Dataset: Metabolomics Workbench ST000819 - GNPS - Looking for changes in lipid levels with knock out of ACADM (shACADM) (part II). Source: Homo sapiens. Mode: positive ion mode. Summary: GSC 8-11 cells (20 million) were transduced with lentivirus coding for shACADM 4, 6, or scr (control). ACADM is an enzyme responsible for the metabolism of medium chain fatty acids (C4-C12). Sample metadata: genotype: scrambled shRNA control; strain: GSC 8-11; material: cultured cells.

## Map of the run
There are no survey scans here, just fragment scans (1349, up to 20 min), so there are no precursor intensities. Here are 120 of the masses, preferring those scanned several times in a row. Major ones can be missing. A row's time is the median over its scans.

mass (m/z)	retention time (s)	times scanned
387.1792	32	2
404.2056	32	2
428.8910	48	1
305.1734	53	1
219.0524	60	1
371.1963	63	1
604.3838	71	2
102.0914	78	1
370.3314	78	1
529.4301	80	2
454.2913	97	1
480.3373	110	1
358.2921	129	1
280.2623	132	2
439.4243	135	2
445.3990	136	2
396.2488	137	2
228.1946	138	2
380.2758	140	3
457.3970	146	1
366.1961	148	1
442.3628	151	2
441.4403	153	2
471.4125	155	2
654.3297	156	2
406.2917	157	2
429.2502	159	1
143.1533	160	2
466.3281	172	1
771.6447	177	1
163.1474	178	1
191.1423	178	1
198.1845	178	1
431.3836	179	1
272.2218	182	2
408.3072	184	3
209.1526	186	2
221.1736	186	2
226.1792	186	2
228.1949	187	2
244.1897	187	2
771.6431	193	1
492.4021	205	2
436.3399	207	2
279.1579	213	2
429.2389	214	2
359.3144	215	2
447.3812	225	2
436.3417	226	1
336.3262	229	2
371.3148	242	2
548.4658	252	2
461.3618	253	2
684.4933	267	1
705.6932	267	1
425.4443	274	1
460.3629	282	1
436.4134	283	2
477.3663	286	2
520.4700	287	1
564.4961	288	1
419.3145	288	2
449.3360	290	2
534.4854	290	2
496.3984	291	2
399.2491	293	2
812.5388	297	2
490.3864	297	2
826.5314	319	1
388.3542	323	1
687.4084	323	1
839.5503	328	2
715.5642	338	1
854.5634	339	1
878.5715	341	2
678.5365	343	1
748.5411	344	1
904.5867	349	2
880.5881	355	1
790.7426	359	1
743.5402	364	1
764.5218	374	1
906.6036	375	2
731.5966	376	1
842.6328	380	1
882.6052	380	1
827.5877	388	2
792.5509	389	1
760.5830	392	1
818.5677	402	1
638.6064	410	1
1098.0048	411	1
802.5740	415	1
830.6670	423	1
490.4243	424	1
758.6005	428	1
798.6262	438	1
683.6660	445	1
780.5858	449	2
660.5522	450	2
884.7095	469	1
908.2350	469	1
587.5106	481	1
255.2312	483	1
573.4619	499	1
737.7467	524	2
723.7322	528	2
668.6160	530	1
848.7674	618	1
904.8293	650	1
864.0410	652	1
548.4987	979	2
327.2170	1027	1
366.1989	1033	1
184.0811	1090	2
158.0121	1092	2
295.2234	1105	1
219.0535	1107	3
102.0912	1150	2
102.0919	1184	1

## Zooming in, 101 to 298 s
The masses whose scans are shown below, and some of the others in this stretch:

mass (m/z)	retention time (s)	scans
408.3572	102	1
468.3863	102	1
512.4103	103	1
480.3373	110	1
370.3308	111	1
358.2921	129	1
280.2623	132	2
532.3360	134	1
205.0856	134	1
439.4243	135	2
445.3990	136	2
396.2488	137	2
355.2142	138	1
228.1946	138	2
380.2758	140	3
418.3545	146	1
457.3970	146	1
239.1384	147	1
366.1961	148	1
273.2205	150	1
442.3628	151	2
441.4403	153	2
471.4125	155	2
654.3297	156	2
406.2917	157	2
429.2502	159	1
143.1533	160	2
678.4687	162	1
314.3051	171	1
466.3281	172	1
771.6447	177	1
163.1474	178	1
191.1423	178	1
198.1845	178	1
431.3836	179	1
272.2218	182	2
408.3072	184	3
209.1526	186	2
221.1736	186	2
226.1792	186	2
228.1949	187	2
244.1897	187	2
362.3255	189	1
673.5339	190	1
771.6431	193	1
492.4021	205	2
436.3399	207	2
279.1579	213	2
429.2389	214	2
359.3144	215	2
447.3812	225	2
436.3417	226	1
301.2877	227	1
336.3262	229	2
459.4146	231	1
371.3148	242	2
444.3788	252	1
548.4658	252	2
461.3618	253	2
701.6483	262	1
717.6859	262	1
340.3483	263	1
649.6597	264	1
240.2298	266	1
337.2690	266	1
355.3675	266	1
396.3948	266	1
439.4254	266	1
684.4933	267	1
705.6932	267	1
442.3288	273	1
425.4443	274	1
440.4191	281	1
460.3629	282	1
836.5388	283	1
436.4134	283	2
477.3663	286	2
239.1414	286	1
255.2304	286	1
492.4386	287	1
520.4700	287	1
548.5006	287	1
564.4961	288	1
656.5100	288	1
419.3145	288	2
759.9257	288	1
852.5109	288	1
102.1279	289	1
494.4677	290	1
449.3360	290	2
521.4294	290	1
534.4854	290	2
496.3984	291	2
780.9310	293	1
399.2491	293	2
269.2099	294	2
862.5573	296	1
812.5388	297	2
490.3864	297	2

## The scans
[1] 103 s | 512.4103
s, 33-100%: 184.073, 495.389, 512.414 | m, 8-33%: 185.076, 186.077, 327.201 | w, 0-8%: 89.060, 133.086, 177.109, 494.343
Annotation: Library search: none. No confident formula. Small ions: 133.086 C6H13O3+, 89.060 C4H9O2+. Commonly read as 133.086 (polyethylene glycol unit), though other structures fit.

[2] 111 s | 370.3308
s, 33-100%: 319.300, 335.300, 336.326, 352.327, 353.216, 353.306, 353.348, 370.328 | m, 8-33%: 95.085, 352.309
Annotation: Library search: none. No confident formula. Small ions: 95.085 C7H11+.

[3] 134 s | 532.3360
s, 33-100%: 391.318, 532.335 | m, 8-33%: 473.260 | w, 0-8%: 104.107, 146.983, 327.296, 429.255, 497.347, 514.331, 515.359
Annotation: Ion formula probably C27H51NO7P+. Estimated probability 0.67. Likely class: Glycerophospholipids.
Fragment ions: 532.335 = C27H51NO7P+ precursor | 429.255 = C26H38O3P+ | 391.318 = C25H43O3+ | 146.983 = C4H4O4P+ | 104.107 = C5H14NO+

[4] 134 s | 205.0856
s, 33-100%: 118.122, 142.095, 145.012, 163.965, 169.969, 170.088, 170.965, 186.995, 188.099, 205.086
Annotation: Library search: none. No confident formula.

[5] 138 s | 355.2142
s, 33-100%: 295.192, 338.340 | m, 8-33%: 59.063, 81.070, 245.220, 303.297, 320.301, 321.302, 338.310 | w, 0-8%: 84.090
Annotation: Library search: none. No confident formula. Small ions: 81.070 C6H9+.

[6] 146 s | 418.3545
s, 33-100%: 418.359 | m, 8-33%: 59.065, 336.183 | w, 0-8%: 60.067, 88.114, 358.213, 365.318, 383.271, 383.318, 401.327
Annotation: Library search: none. No confident formula. Neutral losses: NH3 to 401.327, H2O + NH3 to 383.318.

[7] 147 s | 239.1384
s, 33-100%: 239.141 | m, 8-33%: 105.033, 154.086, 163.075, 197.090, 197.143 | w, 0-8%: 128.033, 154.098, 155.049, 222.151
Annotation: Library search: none. No confident formula. Small ions: 154.086 C8H12NO2+, 128.033 C5H6NO3+.

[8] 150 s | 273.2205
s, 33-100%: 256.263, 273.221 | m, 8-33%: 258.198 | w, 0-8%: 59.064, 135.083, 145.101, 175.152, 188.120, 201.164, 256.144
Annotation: The ion is C19H29O+. May be an in-source fragment.

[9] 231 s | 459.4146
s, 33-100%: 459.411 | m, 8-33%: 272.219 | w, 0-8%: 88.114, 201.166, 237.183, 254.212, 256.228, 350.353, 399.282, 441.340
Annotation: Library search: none. No confident formula.

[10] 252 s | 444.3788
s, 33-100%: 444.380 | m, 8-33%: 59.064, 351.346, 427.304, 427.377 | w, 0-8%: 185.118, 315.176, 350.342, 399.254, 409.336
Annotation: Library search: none. No confident formula.

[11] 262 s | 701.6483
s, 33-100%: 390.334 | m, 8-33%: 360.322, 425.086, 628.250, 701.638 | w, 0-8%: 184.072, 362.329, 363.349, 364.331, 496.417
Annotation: Ion formula probably C43H86N2NaO3+. This ion alone may not settle the call. Estimated probability 0.66.
Fragment ions: 390.334 = C23H45NNaO2+ | 360.322 = C22H43NNaO+

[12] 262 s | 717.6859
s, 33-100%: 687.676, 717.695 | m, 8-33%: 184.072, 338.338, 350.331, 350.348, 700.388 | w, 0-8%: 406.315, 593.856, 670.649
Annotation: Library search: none. Formula candidates: C46H89N2O3+, score 0.13. Neutral losses: CH2O to 687.676.

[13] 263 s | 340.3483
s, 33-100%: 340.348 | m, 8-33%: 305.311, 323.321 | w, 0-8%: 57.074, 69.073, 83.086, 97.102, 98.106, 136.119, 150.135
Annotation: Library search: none. No confident formula. Neutral losses: NH3 to 323.321, H2O + NH3 to 305.311. Small ions: 83.086 C6H11+.

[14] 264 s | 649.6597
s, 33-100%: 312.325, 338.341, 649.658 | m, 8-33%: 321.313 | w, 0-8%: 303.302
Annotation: Ion formula probably C42H85N2O2+. Estimated probability 0.62.
Fragment ions: 649.658 = C42H85N2O2+ precursor | 338.341 = C22H44NO+ | 321.313 = C22H41O+ | 312.325 = C20H42NO+ | 303.302 = C22H39+

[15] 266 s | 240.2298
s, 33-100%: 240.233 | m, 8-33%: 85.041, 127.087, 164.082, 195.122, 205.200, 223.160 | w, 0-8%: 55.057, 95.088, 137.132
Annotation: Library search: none. No confident formula. Small ions: 137.132 C10H17+.

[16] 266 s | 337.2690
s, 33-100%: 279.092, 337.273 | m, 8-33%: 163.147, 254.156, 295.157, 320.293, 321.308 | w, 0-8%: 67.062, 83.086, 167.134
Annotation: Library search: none. No confident formula. Small ions: 83.086 C6H11+.

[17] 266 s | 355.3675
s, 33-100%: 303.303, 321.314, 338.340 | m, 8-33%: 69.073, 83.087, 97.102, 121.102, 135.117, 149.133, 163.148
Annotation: Ion formula probably C22H47N2O+. Estimated probability 0.81.
Fragment ions: 338.340 = C22H44NO+ | 163.148 = C12H19+ | 149.133 = C11H17+ | 135.117 = C10H15+ | 121.102 = C9H13+ | 97.102 = C7H13+

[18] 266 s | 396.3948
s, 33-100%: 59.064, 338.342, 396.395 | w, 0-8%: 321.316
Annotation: Ion formula probably C24H50N3O+. This ion alone may not settle the call. Much of the strong signal is not assigned to this ion.

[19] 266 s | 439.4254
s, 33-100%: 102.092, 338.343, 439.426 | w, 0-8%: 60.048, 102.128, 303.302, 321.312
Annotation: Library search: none. Formula candidates: C27H55N2O2+, score 0.50. Top candidate: [M+H]+ of C27H54N2O2. If C27H55N2O2+: assigned ions: 338.343 C22H44NO+, 102.128 C6H16N+, 102.092 C5H12NO+.

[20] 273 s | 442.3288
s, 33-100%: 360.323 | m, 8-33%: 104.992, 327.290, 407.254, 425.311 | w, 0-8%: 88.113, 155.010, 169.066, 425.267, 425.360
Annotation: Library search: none. Formula candidates: C21H49NO6P+, score 0.13; C28H44NO3+, score 0.10.

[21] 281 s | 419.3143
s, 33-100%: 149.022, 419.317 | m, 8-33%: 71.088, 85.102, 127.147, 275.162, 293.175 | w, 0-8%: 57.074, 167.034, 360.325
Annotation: [M+H]+ of C26H42O4; probably Diisononyl phthalate, CC(C)CCCCCCOC(=O)c1ccccc1C(=O)OCCCCCCC(C)C or a near isomer. Estimated probability 0.88. Likely class: Benzene and substituted derivatives.
Fragment ions: 419.317 = C26H43O4+ precursor | 293.175 = C17H25O4+ | 275.162 = C17H23O3+ | 167.034 = C8H7O4+ | 149.022 = C8H5O3+ | 127.147 = C9H19+ | 85.102 = C6H13+
Possible structures for C26H42O4 [M+H]+ (probability): 43% Diisononyl phthalate, CC(C)CCCCCCOC(=O)c1ccccc1C(=O)OCCCCCCC(C)C | 8% Bis(3,5,5-trimethylhexyl) phthalate, CC(CCOC(=O)c1ccccc1C(=O)OCCC(C)CC(C)(C)C)CC(C)(C)C | 49% not listed

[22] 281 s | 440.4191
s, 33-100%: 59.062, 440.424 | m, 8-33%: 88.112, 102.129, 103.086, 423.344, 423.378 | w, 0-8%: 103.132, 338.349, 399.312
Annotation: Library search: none. No confident formula. Small ions: 103.086 C4H11N2O+, 88.112 C5H14N+.

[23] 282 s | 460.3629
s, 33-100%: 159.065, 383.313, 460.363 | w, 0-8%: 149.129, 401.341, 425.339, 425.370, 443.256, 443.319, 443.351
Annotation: Ion formula probably C25H50NO6+.
Fragment ions: 460.363 = C25H50NO6+ precursor | 383.313 = C23H43O4+ | 159.065 = C7H11O4+

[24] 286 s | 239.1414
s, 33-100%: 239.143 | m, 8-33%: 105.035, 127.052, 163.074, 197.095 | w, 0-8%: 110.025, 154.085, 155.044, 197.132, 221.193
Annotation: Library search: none. No confident formula. Neutral losses: C2H2O to 197.132, C3H6 to 197.095.

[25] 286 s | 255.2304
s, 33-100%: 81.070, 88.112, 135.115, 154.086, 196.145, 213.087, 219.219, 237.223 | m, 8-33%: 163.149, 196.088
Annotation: Ion formula probably C16H31O2+.

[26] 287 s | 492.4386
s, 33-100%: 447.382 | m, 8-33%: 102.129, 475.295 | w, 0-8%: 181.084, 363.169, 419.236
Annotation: Ion formula probably C31H58NO3+. Estimated probability 0.50.
Fragment ions: 447.382 = C29H51O3+

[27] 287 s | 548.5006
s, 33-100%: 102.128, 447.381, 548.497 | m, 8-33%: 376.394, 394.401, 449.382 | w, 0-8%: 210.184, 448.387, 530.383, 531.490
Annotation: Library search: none. Formula candidates: C35H66NO3+, score 0.73. Top candidate: [M+H]+ of C35H65NO3. If C35H66NO3+: assigned ions: 447.381 C29H51O3+, 376.394 C26H50N+, 210.184 C13H24NO+, 102.128 C6H16N+.

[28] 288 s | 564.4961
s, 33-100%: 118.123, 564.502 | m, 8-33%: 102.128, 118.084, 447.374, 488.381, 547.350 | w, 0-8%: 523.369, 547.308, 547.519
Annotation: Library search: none. Formula candidates: C35H66NO4+, score 0.29. Small ions: 118.123 C6H16NO+, 102.128 C6H16N+.

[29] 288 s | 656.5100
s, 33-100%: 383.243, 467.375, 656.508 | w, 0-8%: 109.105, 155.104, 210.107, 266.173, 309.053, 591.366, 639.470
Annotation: Ion formula probably C37H70NO8+.
Fragment ions: 656.508 = C37H70NO8+ precursor | 467.375 = C28H51O5+ | 383.243 = C21H35O6+ | 266.173 = C15H24NO3+

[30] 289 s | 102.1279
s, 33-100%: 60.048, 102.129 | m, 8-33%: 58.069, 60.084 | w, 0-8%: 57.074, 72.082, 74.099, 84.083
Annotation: Ion formula probably C6H16N+. May be an in-source fragment.

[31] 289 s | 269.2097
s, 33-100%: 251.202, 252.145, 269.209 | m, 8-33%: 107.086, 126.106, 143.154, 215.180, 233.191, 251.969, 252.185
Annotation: Ion formula probably C16H29O3+.

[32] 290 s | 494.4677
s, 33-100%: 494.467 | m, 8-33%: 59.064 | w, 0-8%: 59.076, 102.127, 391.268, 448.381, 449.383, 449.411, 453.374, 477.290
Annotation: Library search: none. No confident formula. Neutral losses: C2H7N to 449.411. Small ions: 102.127 C6H16N+.

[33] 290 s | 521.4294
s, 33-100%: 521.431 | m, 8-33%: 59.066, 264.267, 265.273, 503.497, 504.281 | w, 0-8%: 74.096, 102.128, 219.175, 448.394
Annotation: Ion formula probably C31H57N2O4+. This ion alone may not settle the call.

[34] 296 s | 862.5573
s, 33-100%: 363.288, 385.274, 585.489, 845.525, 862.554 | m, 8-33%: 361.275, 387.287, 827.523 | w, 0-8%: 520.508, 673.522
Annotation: The ion is C48H81NO10P+. Estimated probability 1.00. Likely class: Glycerophospholipids.
Fragment ions: 862.554 = C48H81NO10P+ precursor | 827.523 = C48H76O9P+ | 520.508 = C34H66NO2+ | 387.287 = C25H39O3+ | 385.274 = C25H37O3+ | 363.288 = C23H39O3+

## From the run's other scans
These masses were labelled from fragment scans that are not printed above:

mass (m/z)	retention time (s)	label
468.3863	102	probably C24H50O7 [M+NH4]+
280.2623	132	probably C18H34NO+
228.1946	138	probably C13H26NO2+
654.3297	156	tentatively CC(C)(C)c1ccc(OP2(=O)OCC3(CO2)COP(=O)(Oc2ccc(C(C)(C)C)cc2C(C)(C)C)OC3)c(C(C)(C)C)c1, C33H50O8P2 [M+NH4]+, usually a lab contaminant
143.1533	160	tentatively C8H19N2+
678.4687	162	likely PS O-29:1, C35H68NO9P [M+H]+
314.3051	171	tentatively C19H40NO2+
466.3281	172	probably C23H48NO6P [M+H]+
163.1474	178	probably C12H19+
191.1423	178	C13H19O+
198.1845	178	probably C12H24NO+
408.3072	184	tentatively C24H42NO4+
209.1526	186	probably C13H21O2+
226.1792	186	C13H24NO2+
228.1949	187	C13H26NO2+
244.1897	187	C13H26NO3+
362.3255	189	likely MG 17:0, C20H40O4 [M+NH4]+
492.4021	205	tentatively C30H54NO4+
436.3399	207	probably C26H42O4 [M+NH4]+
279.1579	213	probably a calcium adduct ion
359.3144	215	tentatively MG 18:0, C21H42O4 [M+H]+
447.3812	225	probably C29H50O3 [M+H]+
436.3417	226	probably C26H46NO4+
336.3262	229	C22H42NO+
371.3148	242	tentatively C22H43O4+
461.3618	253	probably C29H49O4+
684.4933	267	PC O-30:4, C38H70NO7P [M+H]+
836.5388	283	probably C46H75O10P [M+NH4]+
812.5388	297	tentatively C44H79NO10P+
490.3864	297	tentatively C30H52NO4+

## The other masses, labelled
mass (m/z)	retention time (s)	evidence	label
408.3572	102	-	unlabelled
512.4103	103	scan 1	unlabelled
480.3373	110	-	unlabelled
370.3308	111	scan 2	unlabelled
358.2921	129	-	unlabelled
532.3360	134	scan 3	tentatively C27H51NO7P+
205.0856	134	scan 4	unlabelled
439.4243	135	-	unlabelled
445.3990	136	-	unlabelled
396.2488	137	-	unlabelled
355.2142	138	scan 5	unlabelled
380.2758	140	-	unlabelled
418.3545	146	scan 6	unlabelled
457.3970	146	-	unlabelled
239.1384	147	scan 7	unlabelled
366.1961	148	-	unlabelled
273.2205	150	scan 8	probably C19H29O+
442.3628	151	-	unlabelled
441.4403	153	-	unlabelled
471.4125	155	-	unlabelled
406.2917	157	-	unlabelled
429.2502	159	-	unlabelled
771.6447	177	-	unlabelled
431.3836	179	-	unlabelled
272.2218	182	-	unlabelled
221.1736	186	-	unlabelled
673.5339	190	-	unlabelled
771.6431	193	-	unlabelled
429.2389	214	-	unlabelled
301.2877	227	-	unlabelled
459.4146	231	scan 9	unlabelled
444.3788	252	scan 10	unlabelled
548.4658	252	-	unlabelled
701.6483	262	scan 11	tentatively C43H86N2NaO3+
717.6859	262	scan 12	unlabelled
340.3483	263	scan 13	unlabelled
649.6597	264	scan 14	tentatively C42H85N2O2+
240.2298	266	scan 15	unlabelled
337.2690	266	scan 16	unlabelled
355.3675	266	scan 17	tentatively C22H47N2O+
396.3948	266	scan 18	tentatively C24H50N3O+ (the spectrum may be mixed)
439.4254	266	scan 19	unlabelled
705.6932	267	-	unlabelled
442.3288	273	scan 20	unlabelled
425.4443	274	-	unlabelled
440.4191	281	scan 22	unlabelled
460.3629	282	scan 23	tentatively C25H50NO6+
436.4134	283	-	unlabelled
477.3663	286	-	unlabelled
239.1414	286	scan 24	unlabelled
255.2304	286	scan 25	tentatively C16H31O2+
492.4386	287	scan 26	tentatively C31H58NO3+
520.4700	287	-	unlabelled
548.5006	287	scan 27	unlabelled
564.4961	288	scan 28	unlabelled
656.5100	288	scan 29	tentatively C37H70NO8+
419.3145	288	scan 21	likely Diisononyl phthalate or an isomer, C26H42O4 [M+H]+, usually a lab contaminant
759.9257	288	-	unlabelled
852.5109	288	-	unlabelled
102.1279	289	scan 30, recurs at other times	tentatively C6H16N+ (perhaps background, or a peak's tail)
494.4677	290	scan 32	unlabelled
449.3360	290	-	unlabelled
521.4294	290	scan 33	tentatively C31H57N2O4+
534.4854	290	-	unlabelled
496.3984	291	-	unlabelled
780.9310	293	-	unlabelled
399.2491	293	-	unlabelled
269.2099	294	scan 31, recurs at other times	tentatively C16H29O3+ (perhaps background, or a peak's tail)
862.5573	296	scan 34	C48H81NO10P+